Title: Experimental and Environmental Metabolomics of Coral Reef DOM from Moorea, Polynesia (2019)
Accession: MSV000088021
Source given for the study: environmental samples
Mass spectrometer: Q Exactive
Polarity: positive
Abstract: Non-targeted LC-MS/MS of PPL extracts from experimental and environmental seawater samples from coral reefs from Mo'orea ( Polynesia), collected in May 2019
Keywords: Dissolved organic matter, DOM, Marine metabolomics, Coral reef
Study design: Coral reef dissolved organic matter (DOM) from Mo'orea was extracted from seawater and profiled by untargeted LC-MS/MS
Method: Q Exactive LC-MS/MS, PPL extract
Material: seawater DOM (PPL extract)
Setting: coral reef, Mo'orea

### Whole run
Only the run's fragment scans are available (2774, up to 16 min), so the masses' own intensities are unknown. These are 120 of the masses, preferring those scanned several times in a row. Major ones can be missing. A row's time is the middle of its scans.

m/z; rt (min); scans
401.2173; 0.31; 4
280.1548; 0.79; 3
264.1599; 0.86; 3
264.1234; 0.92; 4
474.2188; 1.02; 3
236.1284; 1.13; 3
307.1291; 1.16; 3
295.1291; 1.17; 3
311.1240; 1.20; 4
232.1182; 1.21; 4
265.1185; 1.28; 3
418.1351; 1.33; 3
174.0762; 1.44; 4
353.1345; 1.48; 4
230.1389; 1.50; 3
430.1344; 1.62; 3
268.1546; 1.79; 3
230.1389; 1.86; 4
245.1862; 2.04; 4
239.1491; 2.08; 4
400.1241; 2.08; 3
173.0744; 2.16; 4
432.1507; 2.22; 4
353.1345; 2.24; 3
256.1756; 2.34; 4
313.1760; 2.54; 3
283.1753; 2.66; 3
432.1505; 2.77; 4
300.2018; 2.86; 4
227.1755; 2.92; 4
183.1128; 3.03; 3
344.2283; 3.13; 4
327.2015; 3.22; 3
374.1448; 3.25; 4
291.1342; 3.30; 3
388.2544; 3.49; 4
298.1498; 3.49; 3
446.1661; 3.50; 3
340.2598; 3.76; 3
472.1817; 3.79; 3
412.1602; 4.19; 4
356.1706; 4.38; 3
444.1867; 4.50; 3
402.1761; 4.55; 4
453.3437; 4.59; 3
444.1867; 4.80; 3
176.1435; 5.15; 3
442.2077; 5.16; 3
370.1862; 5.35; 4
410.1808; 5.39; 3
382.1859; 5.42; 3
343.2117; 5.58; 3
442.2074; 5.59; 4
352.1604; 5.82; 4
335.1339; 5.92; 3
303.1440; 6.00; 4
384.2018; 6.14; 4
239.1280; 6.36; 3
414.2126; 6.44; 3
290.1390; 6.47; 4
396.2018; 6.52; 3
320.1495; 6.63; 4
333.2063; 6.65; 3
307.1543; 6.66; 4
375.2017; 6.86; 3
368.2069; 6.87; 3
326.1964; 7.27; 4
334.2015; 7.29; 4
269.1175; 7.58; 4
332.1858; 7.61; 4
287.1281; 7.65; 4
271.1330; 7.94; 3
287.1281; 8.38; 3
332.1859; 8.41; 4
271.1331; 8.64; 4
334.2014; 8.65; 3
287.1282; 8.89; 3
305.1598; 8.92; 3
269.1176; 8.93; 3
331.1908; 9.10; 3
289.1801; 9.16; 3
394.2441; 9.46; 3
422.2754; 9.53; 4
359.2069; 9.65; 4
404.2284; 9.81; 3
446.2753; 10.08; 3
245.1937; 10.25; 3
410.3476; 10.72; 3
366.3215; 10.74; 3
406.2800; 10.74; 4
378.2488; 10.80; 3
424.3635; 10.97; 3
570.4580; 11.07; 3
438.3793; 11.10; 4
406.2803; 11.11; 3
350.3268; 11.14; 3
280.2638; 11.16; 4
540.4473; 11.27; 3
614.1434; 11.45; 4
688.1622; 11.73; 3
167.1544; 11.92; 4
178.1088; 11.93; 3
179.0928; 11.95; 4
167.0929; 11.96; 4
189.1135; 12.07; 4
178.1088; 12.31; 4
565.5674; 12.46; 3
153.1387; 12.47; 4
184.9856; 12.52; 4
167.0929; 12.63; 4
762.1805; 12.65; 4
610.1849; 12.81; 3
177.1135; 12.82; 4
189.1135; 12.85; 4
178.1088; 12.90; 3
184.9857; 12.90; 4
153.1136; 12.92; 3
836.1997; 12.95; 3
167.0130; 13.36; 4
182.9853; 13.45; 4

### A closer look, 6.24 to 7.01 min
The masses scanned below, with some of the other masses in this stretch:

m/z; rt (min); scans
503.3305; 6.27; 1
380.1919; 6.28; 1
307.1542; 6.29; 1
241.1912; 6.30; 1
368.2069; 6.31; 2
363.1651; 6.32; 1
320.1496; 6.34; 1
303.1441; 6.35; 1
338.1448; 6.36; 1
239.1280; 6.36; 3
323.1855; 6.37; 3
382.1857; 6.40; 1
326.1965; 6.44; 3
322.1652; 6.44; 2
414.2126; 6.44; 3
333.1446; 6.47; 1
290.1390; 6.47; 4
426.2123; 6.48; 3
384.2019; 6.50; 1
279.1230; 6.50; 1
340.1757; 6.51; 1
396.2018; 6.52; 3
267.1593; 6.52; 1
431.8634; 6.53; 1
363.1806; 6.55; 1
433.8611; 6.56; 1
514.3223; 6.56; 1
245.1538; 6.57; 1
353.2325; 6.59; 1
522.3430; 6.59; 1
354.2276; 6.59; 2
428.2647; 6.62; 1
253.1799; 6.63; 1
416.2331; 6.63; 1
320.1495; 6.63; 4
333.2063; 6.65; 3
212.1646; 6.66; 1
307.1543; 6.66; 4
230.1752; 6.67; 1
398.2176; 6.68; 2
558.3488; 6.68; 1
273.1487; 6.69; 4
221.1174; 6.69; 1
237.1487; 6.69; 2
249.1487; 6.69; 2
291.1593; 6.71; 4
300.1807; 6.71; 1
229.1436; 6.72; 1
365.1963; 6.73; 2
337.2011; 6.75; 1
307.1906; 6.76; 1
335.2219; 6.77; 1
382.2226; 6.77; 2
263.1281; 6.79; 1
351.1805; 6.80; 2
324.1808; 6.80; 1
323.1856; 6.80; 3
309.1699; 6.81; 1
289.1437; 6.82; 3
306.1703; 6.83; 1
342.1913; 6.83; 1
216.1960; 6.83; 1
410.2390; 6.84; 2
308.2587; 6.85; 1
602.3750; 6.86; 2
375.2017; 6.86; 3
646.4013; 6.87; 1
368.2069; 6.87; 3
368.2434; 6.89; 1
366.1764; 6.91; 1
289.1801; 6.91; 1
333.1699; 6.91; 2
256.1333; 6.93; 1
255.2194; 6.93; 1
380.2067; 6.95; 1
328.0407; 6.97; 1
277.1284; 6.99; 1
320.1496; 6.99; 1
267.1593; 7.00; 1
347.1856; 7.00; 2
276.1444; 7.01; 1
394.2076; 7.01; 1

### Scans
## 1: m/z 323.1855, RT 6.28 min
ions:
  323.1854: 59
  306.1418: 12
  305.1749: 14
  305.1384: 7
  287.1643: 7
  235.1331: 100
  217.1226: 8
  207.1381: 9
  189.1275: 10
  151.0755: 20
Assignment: Composition C18H27O5+; not identified further. (p = 1.00).
Annotated peaks:
323.1854 C18H27O5+ (precursor)
305.1749 C18H25O4+ (loss of H2O)
287.1643 C18H23O3+ (loss of 2 H2O)
235.1331 C14H19O3+ (loss of C4H8O2)
217.1226 C14H17O2+
207.1381 C13H19O2+
189.1275 C13H17O+
151.0755 C9H11O2+

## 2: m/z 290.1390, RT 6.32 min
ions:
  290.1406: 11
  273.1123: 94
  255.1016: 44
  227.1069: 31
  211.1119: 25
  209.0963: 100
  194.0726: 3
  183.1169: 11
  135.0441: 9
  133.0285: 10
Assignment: C16H20NO4+; most likely C16H16O4 as [M+NH4]+. No structure assigned. (p = 0.90).
Annotated peaks:
290.1406 C16H20NO4+ (precursor)
273.1123 C16H17O4+ (loss of NH3)
255.1016 C16H15O3+ (loss of H2O + NH3)
227.1069 C15H15O2+ (loss of CH5NO2)
211.1119 C15H15O+ (loss of CH5NO3)
209.0963 C15H13O+
183.1169 C14H15+
135.0441 C8H7O2+
133.0285 C8H5O2+

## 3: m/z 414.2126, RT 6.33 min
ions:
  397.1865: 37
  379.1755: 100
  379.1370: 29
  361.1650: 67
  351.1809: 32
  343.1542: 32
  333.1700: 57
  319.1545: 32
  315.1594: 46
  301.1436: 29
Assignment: C20H32NO8+; most likely C20H28O8 as [M+NH4]+. No structure assigned. (p = 0.90).
Annotated peaks:
397.1865 C20H29O8+ (loss of NH3)
379.1755 C20H27O7+ (loss of H2O + NH3)
361.1650 C20H25O6+ (loss of 2 H2O + NH3)
351.1809 C19H27O6+ (loss of CH5NO2)
343.1542 C20H23O5+
333.1700 C19H25O5+
319.1545 C18H23O5+
315.1594 C19H23O4+
301.1436 C18H21O4+

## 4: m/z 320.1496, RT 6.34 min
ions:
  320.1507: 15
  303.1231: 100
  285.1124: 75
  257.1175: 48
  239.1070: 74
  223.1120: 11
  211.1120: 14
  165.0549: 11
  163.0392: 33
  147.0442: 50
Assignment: Composition C17H22NO5+; not identified further. (p = 1.00).
Annotated peaks:
320.1507 C17H22NO5+ (precursor)
303.1231 C17H19O5+ (loss of NH3)
285.1124 C17H17O4+ (loss of H2O + NH3)
257.1175 C16H17O3+ (loss of CH5NO2)
239.1070 C16H15O2+
223.1120 C16H15O+
211.1120 C15H15O+
165.0549 C9H9O3+
163.0392 C9H7O3+
147.0442 C9H7O2+

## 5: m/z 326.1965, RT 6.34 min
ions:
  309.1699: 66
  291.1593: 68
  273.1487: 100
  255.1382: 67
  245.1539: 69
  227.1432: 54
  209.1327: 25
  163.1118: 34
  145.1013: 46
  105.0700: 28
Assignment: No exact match. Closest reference: 4,6-Dihydroxy-5a-methyl-3-methylene-2-oxododecahydronaphtho[1,2-b]furan-9-carbaldehyde, C=C1C(=O)OC2C1C(O)CC1(C)C(O)CCC(C=O)C21 ([M+NH4]+ 298.1649), shifted by +28.0313 (+C2H4). Formula C17H24O5, [M+NH4]+. The link is tentative.
Annotated peaks:
309.1699 C17H25O5+ (loss of NH3)
291.1593 C17H23O4+ (loss of H2O + NH3)
273.1487 C17H21O3+ (loss of 2 H2O + NH3)
255.1382 C17H19O2+
245.1539 C16H21O2+
227.1432 C16H19O+
209.1327 C16H17+
163.1118 C11H15O+
145.1013 C11H13+
105.0700 C8H9+

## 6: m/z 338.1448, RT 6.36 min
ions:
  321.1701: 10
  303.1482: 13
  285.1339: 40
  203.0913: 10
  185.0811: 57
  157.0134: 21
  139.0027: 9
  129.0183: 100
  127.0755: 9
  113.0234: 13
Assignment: C13H24NO9+; most likely C13H20O9 as [M+NH4]+. No structure assigned. (p = 0.91). Class: Carboxylic acids and derivatives.
Annotated peaks:
203.0913 C9H15O5+
185.0811 C9H13O4+
157.0134 C6H5O5+
129.0183 C5H5O4+
127.0755 C7H11O2+
113.0234 C5H5O3+
Possible structures for C13H20O9 [M+NH4]+ (probability):
CCCCOC(=O)CC(O)(CC(=O)OC(C)C(=O)O)C(=O)O (in silico), p=0.10
CCOC(=O)CC(O)(CC(=O)OCC(=O)OC)C(=O)OCC, p=0.04
none of these, p=0.86

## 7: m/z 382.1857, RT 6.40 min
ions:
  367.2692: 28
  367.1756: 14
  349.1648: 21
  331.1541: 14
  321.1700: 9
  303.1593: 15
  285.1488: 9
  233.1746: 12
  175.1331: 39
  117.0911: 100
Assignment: C19H28NO7+; most likely C19H24O7 as [M+NH4]+. No structure assigned. This scan alone may not settle the call. (p = 0.87).
Annotated peaks:
321.1700 C18H25O5+ (loss of CH3NO2)
303.1593 C18H23O4+ (loss of CH5NO3)
285.1488 C18H21O3+
175.1331 C9H19O3+
117.0911 C6H13O2+

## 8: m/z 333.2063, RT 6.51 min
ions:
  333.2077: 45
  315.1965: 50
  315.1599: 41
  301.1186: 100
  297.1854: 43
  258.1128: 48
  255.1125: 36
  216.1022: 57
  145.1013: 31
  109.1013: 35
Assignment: C20H29O4+; most likely C20H28O4 as [M+H]+. No structure assigned. (p = 0.71).
Annotated peaks:
333.2077 C20H29O4+ (precursor)
315.1965 C20H27O3+ (loss of H2O)
297.1854 C20H25O2+ (loss of 2 H2O)
145.1013 C11H13+
109.1013 C8H13+

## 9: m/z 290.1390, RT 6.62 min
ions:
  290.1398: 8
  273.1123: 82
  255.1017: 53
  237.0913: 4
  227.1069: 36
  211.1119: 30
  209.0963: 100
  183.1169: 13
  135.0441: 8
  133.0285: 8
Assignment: C16H20NO4+; most likely C16H16O4 as [M+NH4]+. No structure assigned. (p = 0.90).
Annotated peaks:
290.1398 C16H20NO4+ (precursor)
273.1123 C16H17O4+ (loss of NH3)
255.1017 C16H15O3+ (loss of H2O + NH3)
227.1069 C15H15O2+ (loss of CH5NO2)
211.1119 C15H15O+ (loss of CH5NO3)
209.0963 C15H13O+
183.1169 C14H15+
135.0441 C8H7O2+
133.0285 C8H5O2+

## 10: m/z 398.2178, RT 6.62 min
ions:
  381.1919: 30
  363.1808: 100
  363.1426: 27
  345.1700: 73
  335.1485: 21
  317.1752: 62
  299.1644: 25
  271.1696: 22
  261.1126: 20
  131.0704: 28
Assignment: C20H32NO7+; most likely C20H28O7 as [M+NH4]+. No structure assigned. (p = 0.99).
Annotated peaks:
381.1919 C20H29O7+ (loss of NH3)
363.1808 C20H27O6+ (loss of H2O + NH3)
345.1700 C20H25O5+ (loss of 2 H2O + NH3)
335.1485 C18H23O6+
317.1752 C19H25O4+
299.1644 C19H23O3+
271.1696 C18H23O2+
131.0704 C6H11O3+

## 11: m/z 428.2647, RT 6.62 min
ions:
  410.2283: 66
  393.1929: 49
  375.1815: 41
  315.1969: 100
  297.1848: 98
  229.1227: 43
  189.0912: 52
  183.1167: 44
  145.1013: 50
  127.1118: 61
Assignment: C22H38NO7+; most likely C22H34O7 as [M+NH4]+. No structure assigned. (p = 0.95).
Annotated peaks:
297.1848 C20H25O2+
229.1227 C15H17O2+
189.0912 C12H13O2+
183.1167 C14H15+
145.1013 C11H13+
127.1118 C8H15O+

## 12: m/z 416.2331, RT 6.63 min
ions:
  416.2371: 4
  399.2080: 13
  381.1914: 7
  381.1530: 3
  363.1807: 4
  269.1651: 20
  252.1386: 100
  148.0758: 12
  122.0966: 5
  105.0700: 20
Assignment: C26H30N3O2+; most likely C26H29N3O2 as [M+H]+. No structure assigned. (p = 0.85). Class: Benzene and substituted derivatives. This scan alone may not settle the call.
Annotated peaks:
416.2371 C26H30N3O2+ (precursor)
399.2080 C26H27N2O2+ (loss of NH3)
269.1651 C17H21N2O+
252.1386 C17H18NO+
148.0758 C9H10NO+
122.0966 C8H12N+
105.0700 C8H9+
Possible structures for C26H29N3O2 [M+H]+ (probability):
Molleurea A, O=C(NCCc1ccccc1)NCCc1ccccc1C(=O)NCCc1ccccc1, p=0.38
NCCc1ccccc1C(=O)NCCc1ccccc1C(=O)NCCc1ccccc1 (in silico), p=0.03
none of these, p=0.59

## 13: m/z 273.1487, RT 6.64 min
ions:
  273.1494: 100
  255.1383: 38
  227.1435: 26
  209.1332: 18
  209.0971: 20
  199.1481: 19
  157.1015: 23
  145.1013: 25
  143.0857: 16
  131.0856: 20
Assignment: Composition C17H21O3+; not identified further. (p = 1.00).
Annotated peaks:
273.1494 C17H21O3+ (precursor)
255.1383 C17H19O2+ (loss of H2O)
227.1435 C16H19O+ (loss of CH2O2)
209.1332 C16H17+ (loss of CH2O2 + H2O)
209.0971 C15H13O+
199.1481 C15H19+ (loss of C2H2O3)
157.1015 C12H13+
145.1013 C11H13+
143.0857 C11H11+
131.0856 C10H11+

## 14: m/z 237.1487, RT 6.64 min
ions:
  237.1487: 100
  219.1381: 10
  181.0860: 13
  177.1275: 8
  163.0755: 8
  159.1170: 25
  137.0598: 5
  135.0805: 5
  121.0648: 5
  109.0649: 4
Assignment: C14H21O3+; most likely C14H20O3 as [M+H]+. No structure assigned. (p = 0.90).
Annotated peaks:
237.1487 C14H21O3+ (precursor)
219.1381 C14H19O2+ (loss of H2O)
181.0860 C10H13O3+ (loss of C4H8)
177.1275 C12H17O+ (loss of C2H4O2)
163.0755 C10H11O2+ (loss of C4H10O)
159.1170 C12H15+ (loss of C2H6O3)
137.0598 C8H9O2+
135.0805 C9H11O+
121.0648 C8H9O+
109.0649 C7H9O+

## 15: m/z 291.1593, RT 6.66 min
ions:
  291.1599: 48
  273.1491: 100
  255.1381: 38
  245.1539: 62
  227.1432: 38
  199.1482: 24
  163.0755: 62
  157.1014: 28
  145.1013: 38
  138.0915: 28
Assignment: Composition C17H23O4+; not identified further. (p = 1.00).
Annotated peaks:
291.1599 C17H23O4+ (precursor)
273.1491 C17H21O3+ (loss of H2O)
255.1381 C17H19O2+ (loss of 2 H2O)
245.1539 C16H21O2+ (loss of CH2O2)
227.1432 C16H19O+ (loss of CH2O2 + H2O)
199.1482 C15H19+ (loss of C2H4O4)
163.0755 C10H11O2+
157.1014 C12H13+
145.1013 C11H13+

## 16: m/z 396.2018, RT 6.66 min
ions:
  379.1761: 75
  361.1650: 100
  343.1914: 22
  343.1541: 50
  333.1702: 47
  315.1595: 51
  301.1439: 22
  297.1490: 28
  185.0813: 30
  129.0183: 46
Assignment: C20H30NO7+; most likely C20H26O7 as [M+NH4]+. No structure assigned. (p = 0.96).
Annotated peaks:
379.1761 C20H27O7+ (loss of NH3)
361.1650 C20H25O6+ (loss of H2O + NH3)
343.1541 C20H23O5+ (loss of 2 H2O + NH3)
333.1702 C19H25O5+ (loss of CH5NO2)
315.1595 C19H23O4+
301.1439 C18H21O4+
297.1490 C19H21O3+
185.0813 C9H13O4+
129.0183 C5H5O4+

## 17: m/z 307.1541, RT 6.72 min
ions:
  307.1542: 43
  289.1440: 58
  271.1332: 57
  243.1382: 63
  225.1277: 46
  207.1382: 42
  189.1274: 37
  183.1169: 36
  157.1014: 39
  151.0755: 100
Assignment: C17H23O5+; most likely C17H22O5 as [M+H]+. No structure assigned. (p = 0.78).
Annotated peaks:
307.1542 C17H23O5+ (precursor)
289.1440 C17H21O4+ (loss of H2O)
271.1332 C17H19O3+ (loss of 2 H2O)
243.1382 C16H19O2+ (loss of CH2O2 + H2O)
225.1277 C16H17O+
207.1382 C13H19O2+
189.1274 C13H17O+
183.1169 C14H15+
157.1014 C12H13+
151.0755 C9H11O2+

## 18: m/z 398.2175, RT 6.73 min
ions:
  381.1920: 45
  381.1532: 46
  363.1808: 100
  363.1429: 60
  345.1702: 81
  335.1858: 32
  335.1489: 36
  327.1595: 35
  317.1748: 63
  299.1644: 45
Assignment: C20H32NO7+; most likely C20H28O7 as [M+NH4]+. No structure assigned. (p = 0.96).
Annotated peaks:
381.1920 C20H29O7+ (loss of NH3)
363.1808 C20H27O6+ (loss of H2O + NH3)
345.1702 C20H25O5+ (loss of 2 H2O + NH3)
335.1858 C19H27O5+ (loss of CH5NO2)
335.1489 C18H23O6+
327.1595 C20H23O4+
317.1748 C19H25O4+
299.1644 C19H23O3+

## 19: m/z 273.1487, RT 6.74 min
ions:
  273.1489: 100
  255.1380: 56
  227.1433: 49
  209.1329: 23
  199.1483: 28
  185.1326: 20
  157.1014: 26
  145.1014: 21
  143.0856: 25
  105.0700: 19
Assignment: Composition C17H21O3+; not identified further. (p = 1.00).
Annotated peaks:
273.1489 C17H21O3+ (precursor)
255.1380 C17H19O2+ (loss of H2O)
227.1433 C16H19O+ (loss of CH2O2)
209.1329 C16H17+ (loss of CH2O2 + H2O)
199.1483 C15H19+ (loss of C2H2O3)
185.1326 C14H17+ (loss of C3H4O3)
157.1014 C12H13+
145.1014 C11H13+
143.0856 C11H11+
105.0700 C8H9+

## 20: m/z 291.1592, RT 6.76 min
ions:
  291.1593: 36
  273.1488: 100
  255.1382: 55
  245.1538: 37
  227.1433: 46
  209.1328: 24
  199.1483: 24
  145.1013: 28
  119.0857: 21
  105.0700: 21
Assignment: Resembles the [M+H]+ spectrum of 14-Hydroxy-Parthenolide (C=C1C(=O)OC2C1CCC(CO)=CCCC1(C)OC21, m/z 265.1434); the precursor differs by +C2H2. Likely C17H22O4, observed as [M+H]+. The formula is firmer than the structure.
Annotated peaks:
291.1593 C17H23O4+ (precursor)
273.1488 C17H21O3+ (loss of H2O)
255.1382 C17H19O2+ (loss of 2 H2O)
245.1538 C16H21O2+ (loss of CH2O2)
227.1433 C16H19O+ (loss of CH2O2 + H2O)
209.1328 C16H17+
199.1483 C15H19+ (loss of C2H4O4)
145.1013 C11H13+
119.0857 C9H11+
105.0700 C8H9+

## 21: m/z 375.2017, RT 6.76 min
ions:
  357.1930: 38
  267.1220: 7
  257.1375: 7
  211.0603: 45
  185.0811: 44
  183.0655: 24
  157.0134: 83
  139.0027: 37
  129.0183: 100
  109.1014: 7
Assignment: C18H31O8+; most likely C18H30O8 as [M+H]+. No structure assigned. (p = 0.89). Class: Carboxylic acids and derivatives.
Annotated peaks:
185.0811 C9H13O4+
183.0655 C9H11O4+
157.0134 C6H5O5+
129.0183 C5H5O4+
109.1014 C8H13+

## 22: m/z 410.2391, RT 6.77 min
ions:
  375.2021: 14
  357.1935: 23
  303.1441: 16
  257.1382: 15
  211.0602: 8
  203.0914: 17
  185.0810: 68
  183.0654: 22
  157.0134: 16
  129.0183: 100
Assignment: C18H36NO9+; most likely C18H32O9 as [M+NH4]+. No structure assigned. (p = 1.00). Class: Carboxylic acids and derivatives.
Annotated peaks:
375.2021 C18H31O8+ (loss of H2O + NH3)
211.0602 C10H11O5+
203.0914 C9H15O5+
185.0810 C9H13O4+
183.0654 C9H11O4+
157.0134 C6H5O5+
129.0183 C5H5O4+

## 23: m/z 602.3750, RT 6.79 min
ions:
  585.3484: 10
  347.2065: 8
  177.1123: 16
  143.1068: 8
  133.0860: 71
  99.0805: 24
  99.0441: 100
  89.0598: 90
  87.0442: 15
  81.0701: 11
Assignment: C27H56NO13+; most likely C27H52O13 as [M+NH4]+. No structure assigned. (p = 1.00).
Annotated peaks:
585.3484 C27H53O13+ (loss of NH3)
177.1123 C8H17O4+
143.1068 C8H15O2+
133.0860 C6H13O3+
99.0805 C6H11O+
99.0441 C5H7O2+
89.0598 C4H9O2+
87.0442 C4H7O2+
81.0701 C6H9+

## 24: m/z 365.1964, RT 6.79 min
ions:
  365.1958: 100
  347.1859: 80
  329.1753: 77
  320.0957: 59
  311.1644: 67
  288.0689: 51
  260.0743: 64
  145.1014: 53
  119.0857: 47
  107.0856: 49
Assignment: C20H29O6+; most likely C20H28O6 as [M+H]+. No structure assigned. (p = 0.71).
Annotated peaks:
365.1958 C20H29O6+ (precursor)
347.1859 C20H27O5+ (loss of H2O)
329.1753 C20H25O4+ (loss of 2 H2O)
311.1644 C20H23O3+ (loss of 3 H2O)
145.1014 C11H13+
119.0857 C9H11+
107.0856 C8H11+

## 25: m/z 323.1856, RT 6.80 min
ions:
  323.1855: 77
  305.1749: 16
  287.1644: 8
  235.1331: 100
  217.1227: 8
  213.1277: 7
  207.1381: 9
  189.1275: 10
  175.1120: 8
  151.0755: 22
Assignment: Composition C18H27O5+; not identified further. (p = 1.00).
Annotated peaks:
323.1855 C18H27O5+ (precursor)
305.1749 C18H25O4+ (loss of H2O)
287.1644 C18H23O3+ (loss of 2 H2O)
235.1331 C14H19O3+ (loss of C4H8O2)
217.1227 C14H17O2+
213.1277 C15H17O+
207.1381 C13H19O2+
189.1275 C13H17O+
175.1120 C12H15O+
151.0755 C9H11O2+

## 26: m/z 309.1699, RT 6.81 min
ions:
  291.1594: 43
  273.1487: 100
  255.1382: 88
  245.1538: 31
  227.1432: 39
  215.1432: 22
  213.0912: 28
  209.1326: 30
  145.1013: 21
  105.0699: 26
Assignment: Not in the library, but it fragments like 5,8-Dihydroxy-3,5,8-trimethyl-4a,5,6,7,7a,8,9,9a-octahydroazuleno[6,5-b]furan-2(4H)-one (CC1=C2CC3C(CCC3(C)O)C(C)(O)CC2OC1=O) offset by +42.0106 = +C2H2O. Likely C17H24O5, observed as [M+H]+. The link is tentative.
Annotated peaks:
291.1594 C17H23O4+ (loss of H2O)
273.1487 C17H21O3+ (loss of 2 H2O)
255.1382 C17H19O2+ (loss of 3 H2O)
245.1538 C16H21O2+ (loss of CH2O2 + H2O)
227.1432 C16H19O+
213.0912 C14H13O2+
145.1013 C11H13+
105.0699 C8H9+

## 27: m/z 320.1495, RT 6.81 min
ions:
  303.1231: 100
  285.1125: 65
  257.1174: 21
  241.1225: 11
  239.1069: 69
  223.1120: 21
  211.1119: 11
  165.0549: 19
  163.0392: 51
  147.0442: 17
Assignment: C17H22NO5+; most likely C17H18O5 as [M+NH4]+. No structure assigned. (p = 0.99).
Annotated peaks:
303.1231 C17H19O5+ (loss of NH3)
285.1125 C17H17O4+ (loss of H2O + NH3)
257.1174 C16H17O3+ (loss of CH5NO2)
241.1225 C16H17O2+ (loss of CH5NO3)
239.1069 C16H15O2+
223.1120 C16H15O+
211.1119 C15H15O+
165.0549 C9H9O3+
163.0392 C9H7O3+
147.0442 C9H7O2+

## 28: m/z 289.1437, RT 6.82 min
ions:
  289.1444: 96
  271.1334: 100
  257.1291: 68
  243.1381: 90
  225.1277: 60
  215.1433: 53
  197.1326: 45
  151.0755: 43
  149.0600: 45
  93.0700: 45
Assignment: Composition C17H21O4+; not identified further. (p = 1.00).
Annotated peaks:
289.1444 C17H21O4+ (precursor)
271.1334 C17H19O3+ (loss of H2O)
243.1381 C16H19O2+ (loss of CH2O2)
225.1277 C16H17O+ (loss of CH2O2 + H2O)
215.1433 C15H19O+ (loss of C2H2O3)
197.1326 C15H17+ (loss of C2H4O4)
151.0755 C9H11O2+
149.0600 C9H9O2+
93.0700 C7H9+

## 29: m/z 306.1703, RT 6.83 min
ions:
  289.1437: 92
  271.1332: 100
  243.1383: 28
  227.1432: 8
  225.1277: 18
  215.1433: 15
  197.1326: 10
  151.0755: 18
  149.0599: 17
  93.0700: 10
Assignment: C17H24NO4+; most likely C17H20O4 as [M+NH4]+. No structure assigned. (p = 0.98).
Annotated peaks:
289.1437 C17H21O4+ (loss of NH3)
271.1332 C17H19O3+ (loss of H2O + NH3)
243.1383 C16H19O2+ (loss of CH5NO2)
227.1432 C16H19O+ (loss of CH5NO3)
225.1277 C16H17O+
215.1433 C15H19O+ (loss of C2H5NO3)
197.1326 C15H17+
151.0755 C9H11O2+
149.0599 C9H9O2+
93.0700 C7H9+

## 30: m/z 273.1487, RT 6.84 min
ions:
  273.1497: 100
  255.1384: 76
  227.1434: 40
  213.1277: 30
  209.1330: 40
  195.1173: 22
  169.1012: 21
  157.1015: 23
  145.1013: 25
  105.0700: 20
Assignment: Composition C17H21O3+; not identified further. (p = 1.00).
Annotated peaks:
273.1497 C17H21O3+ (precursor)
255.1384 C17H19O2+ (loss of H2O)
227.1434 C16H19O+ (loss of CH2O2)
213.1277 C15H17O+ (loss of C2H4O2)
209.1330 C16H17+ (loss of CH2O2 + H2O)
195.1173 C15H15+ (loss of C2H6O3)
169.1012 C13H13+
157.1015 C12H13+
145.1013 C11H13+
105.0700 C8H9+

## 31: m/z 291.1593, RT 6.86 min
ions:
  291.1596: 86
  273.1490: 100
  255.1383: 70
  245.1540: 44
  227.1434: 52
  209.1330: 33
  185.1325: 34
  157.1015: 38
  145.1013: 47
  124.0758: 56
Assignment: Composition C17H23O4+; not identified further. (p = 1.00).
Annotated peaks:
291.1596 C17H23O4+ (precursor)
273.1490 C17H21O3+ (loss of H2O)
255.1383 C17H19O2+ (loss of 2 H2O)
245.1540 C16H21O2+ (loss of CH2O2)
227.1434 C16H19O+ (loss of CH2O2 + H2O)
209.1330 C16H17+
185.1325 C14H17+
157.1015 C12H13+
145.1013 C11H13+

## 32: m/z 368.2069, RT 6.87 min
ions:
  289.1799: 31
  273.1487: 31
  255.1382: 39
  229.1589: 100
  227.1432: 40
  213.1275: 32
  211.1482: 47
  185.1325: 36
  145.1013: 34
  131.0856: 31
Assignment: C19H30NO6+; most likely C19H26O6 as [M+NH4]+. No structure assigned. (p = 0.99).
Annotated peaks:
289.1799 C18H25O3+ (loss of CH5NO3)
273.1487 C17H21O3+
255.1382 C17H19O2+
229.1589 C16H21O+
227.1432 C16H19O+
211.1482 C16H19+
185.1325 C14H17+
145.1013 C11H13+
131.0856 C10H11+

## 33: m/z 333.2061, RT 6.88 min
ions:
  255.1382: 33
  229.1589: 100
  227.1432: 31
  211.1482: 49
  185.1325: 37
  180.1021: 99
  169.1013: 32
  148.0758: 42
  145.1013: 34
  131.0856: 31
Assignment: Composition C20H29O4+; not identified further. (p = 1.00).
Annotated peaks:
255.1382 C17H19O2+
229.1589 C16H21O+
227.1432 C16H19O+
211.1482 C16H19+
185.1325 C14H17+
169.1013 C13H13+
145.1013 C11H13+
131.0856 C10H11+

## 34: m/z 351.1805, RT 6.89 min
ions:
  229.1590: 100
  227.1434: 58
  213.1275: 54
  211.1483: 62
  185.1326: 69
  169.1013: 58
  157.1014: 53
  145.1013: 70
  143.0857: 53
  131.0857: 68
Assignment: Appears at about the same time as scan 32, and together they fit one molecule, C19H26O6, as [M+NH4]+ there and [M+H]+ here. That would make the ion C19H27O6+.
Annotated peaks:
229.1590 C16H21O+
227.1434 C16H19O+
213.1275 C15H17O+
211.1483 C16H19+
185.1326 C14H17+
169.1013 C13H13+
157.1014 C12H13+
145.1013 C11H13+
143.0857 C11H11+
131.0857 C10H11+

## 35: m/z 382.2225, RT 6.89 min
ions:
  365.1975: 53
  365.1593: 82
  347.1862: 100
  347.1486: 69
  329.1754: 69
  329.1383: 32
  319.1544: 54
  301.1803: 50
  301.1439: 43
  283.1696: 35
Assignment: Comes out with scan 24, and the two masses fit one molecule, C20H28O6, as [M+H]+ there and [M+NH4]+ here. The ion is then C20H32NO6+.
Annotated peaks:
347.1862 C20H27O5+ (loss of H2O + NH3)
329.1754 C20H25O4+ (loss of 2 H2O + NH3)
319.1544 C18H23O5+
301.1803 C19H25O3+
301.1439 C18H21O4+
283.1696 C19H23O2+

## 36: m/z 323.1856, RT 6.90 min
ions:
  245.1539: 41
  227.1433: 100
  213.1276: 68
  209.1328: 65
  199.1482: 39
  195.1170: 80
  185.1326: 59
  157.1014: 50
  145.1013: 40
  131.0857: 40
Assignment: Composition C18H27O5+; not identified further. (p = 1.00).
Annotated peaks:
245.1539 C16H21O2+ (loss of C2H6O3)
227.1433 C16H19O+
213.1276 C15H17O+
209.1328 C16H17+
199.1482 C15H19+
195.1170 C15H15+
185.1326 C14H17+
157.1014 C12H13+
145.1013 C11H13+
131.0857 C10H11+

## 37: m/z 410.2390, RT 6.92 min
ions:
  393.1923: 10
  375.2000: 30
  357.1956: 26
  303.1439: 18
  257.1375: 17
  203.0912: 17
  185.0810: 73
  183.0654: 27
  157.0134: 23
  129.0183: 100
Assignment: C18H36NO9+; most likely C18H32O9 as [M+NH4]+. No structure assigned. (p = 0.98). Class: Carboxylic acids and derivatives.
Annotated peaks:
203.0912 C9H15O5+
185.0810 C9H13O4+
183.0654 C9H11O4+
157.0134 C6H5O5+
129.0183 C5H5O4+

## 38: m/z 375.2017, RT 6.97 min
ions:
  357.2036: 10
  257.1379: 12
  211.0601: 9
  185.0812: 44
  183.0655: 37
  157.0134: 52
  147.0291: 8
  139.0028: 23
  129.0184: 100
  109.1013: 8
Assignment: This mass peaks at the same time as that of scan 22, and together they fit one molecule, C18H32O9, as [M+NH4]+ there and [M+H-H2O]+ here. That would make the ion C18H31O8+.
Annotated peaks:
257.1379 C13H21O5+
185.0812 C9H13O4+
183.0655 C9H11O4+
157.0134 C6H5O5+
147.0291 C5H7O5+
129.0184 C5H5O4+
109.1013 C8H13+

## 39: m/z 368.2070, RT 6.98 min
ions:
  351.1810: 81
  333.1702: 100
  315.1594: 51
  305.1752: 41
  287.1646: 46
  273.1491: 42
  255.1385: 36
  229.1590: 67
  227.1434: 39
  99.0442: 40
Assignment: C19H30NO6+; most likely C19H26O6 as [M+NH4]+. No structure assigned. (p = 0.98).
Annotated peaks:
351.1810 C19H27O6+ (loss of NH3)
333.1702 C19H25O5+ (loss of H2O + NH3)
315.1594 C19H23O4+ (loss of 2 H2O + NH3)
305.1752 C18H25O4+ (loss of CH5NO2)
287.1646 C18H23O3+
273.1491 C17H21O3+
255.1385 C17H19O2+
229.1590 C16H21O+
227.1434 C16H19O+
99.0442 C5H7O2+

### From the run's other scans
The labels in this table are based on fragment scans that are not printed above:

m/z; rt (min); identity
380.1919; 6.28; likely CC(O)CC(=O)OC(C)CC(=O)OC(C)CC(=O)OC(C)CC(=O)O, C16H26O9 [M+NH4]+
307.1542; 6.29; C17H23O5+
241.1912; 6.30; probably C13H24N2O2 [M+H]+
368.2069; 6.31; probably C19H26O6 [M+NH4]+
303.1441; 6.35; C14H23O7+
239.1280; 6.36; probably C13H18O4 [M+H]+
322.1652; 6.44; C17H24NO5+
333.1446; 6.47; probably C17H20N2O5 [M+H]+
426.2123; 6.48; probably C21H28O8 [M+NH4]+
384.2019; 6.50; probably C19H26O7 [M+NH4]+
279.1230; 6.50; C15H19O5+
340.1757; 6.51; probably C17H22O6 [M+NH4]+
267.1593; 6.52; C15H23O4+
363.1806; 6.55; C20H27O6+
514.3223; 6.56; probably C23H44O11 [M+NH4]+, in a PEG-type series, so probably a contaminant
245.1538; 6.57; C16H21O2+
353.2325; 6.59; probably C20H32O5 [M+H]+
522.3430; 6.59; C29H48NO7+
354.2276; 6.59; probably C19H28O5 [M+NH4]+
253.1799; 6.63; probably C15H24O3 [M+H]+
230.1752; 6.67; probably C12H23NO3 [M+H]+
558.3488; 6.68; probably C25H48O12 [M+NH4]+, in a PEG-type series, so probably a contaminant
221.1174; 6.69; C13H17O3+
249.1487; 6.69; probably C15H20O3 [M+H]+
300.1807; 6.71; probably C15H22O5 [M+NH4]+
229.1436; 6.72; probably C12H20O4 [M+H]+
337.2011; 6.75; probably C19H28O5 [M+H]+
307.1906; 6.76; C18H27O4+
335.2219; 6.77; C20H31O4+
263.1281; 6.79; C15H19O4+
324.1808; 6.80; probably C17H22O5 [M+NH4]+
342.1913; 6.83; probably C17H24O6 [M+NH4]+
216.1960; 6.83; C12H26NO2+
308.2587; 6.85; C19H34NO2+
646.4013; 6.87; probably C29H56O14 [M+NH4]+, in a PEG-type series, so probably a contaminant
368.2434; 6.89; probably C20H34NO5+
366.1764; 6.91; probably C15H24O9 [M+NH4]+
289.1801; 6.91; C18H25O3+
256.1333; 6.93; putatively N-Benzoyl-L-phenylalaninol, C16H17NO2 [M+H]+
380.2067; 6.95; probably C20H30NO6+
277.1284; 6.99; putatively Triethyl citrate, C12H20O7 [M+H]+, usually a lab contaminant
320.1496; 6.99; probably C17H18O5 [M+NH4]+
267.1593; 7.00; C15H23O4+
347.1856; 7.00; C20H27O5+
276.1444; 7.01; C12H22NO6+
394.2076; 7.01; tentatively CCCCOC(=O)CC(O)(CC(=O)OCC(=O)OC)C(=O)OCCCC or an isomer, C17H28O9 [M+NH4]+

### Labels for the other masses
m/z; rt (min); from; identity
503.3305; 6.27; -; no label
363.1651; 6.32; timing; probably [M+H]+ of the molecule that gives 380.1919 (C16H26O9)
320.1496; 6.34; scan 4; C17H22NO5+
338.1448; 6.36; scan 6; probably C13H20O9 [M+NH4]+
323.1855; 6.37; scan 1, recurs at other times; C18H27O5+ (perhaps background, or a peak's tail)
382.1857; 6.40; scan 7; probably C19H24O7 [M+NH4]+
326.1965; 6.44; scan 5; probably C17H24O5 [M+NH4]+
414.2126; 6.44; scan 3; probably C20H28O8 [M+NH4]+
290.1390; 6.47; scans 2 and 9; probably C16H16O4 [M+NH4]+
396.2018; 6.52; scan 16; probably C20H26O7 [M+NH4]+
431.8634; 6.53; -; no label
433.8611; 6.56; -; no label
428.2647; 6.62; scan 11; probably C22H34O7 [M+NH4]+
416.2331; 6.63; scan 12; probably C26H29N3O2 [M+H]+
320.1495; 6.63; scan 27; probably C17H18O5 [M+NH4]+
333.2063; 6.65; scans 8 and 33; probably C20H28O4 [M+H]+
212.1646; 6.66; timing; probably [M+H-H2O]+ of the molecule that gives 230.1752 (C12H23NO3)
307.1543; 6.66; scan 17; probably C17H22O5 [M+H]+
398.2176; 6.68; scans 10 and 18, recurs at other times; probably C20H28O7 [M+NH4]+ (perhaps background, or a peak's tail)
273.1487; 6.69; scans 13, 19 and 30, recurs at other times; C17H21O3+ (perhaps background, or a peak's tail)
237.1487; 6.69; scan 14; probably C14H20O3 [M+H]+
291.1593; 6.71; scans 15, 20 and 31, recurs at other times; probably C17H22O4 [M+H]+ (perhaps background, or a peak's tail)
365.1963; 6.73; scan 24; probably C20H28O6 [M+H]+
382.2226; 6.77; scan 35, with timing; probably [M+NH4]+ of the molecule that gives 365.1963 (C20H28O6)
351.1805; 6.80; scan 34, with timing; probably [M+H]+ of the molecule that gives 368.2069 (C19H26O6)
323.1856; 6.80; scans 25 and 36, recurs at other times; C18H27O5+ (perhaps background, or a peak's tail)
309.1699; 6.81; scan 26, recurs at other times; probably C17H24O5 [M+H]+ (perhaps background, or a peak's tail)
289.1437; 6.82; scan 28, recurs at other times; C17H21O4+ (perhaps background, or a peak's tail)
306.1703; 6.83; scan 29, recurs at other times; probably C17H20O4 [M+NH4]+ (perhaps background, or a peak's tail)
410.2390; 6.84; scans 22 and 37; probably C18H32O9 [M+NH4]+
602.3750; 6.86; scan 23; probably C27H52O13 [M+NH4]+, in a PEG-type series, so probably a contaminant
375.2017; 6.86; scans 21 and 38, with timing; probably [M+H-H2O]+ of the molecule that gives 410.2390 (C18H32O9)
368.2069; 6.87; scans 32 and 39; probably C19H26O6 [M+NH4]+
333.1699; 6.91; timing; probably [M+H-H2O]+ of the molecule that gives 368.2069 (C19H26O6)
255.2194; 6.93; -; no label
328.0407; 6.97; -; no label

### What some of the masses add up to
- At 6.28 min, 2 masses probably come from one molecule, likely CC(O)CC(=O)OC(C)CC(=O)OC(C)CC(=O)OC(C)CC(=O)O (C16H26O9): 380.1919 [M+NH4]+ and 363.1651 [M+H]+.
- At 6.67 min, 2 masses probably come from one molecule, C12H23NO3: 230.1752 [M+H]+ and 212.1646 [M+H-H2O]+.
- At 6.73 min, 2 masses probably come from one molecule, C20H28O6: 365.1963 [M+H]+ and 382.2226 [M+NH4]+.
- At 6.84 min, 2 masses probably come from one molecule, C18H32O9: 410.2390 [M+NH4]+ and 375.2017 [M+H-H2O]+.
- At 6.87 min, 3 masses probably come from one molecule, C19H26O6: 368.2069 [M+NH4]+, 351.1805 [M+H]+ and 333.1699 [M+H-H2O]+.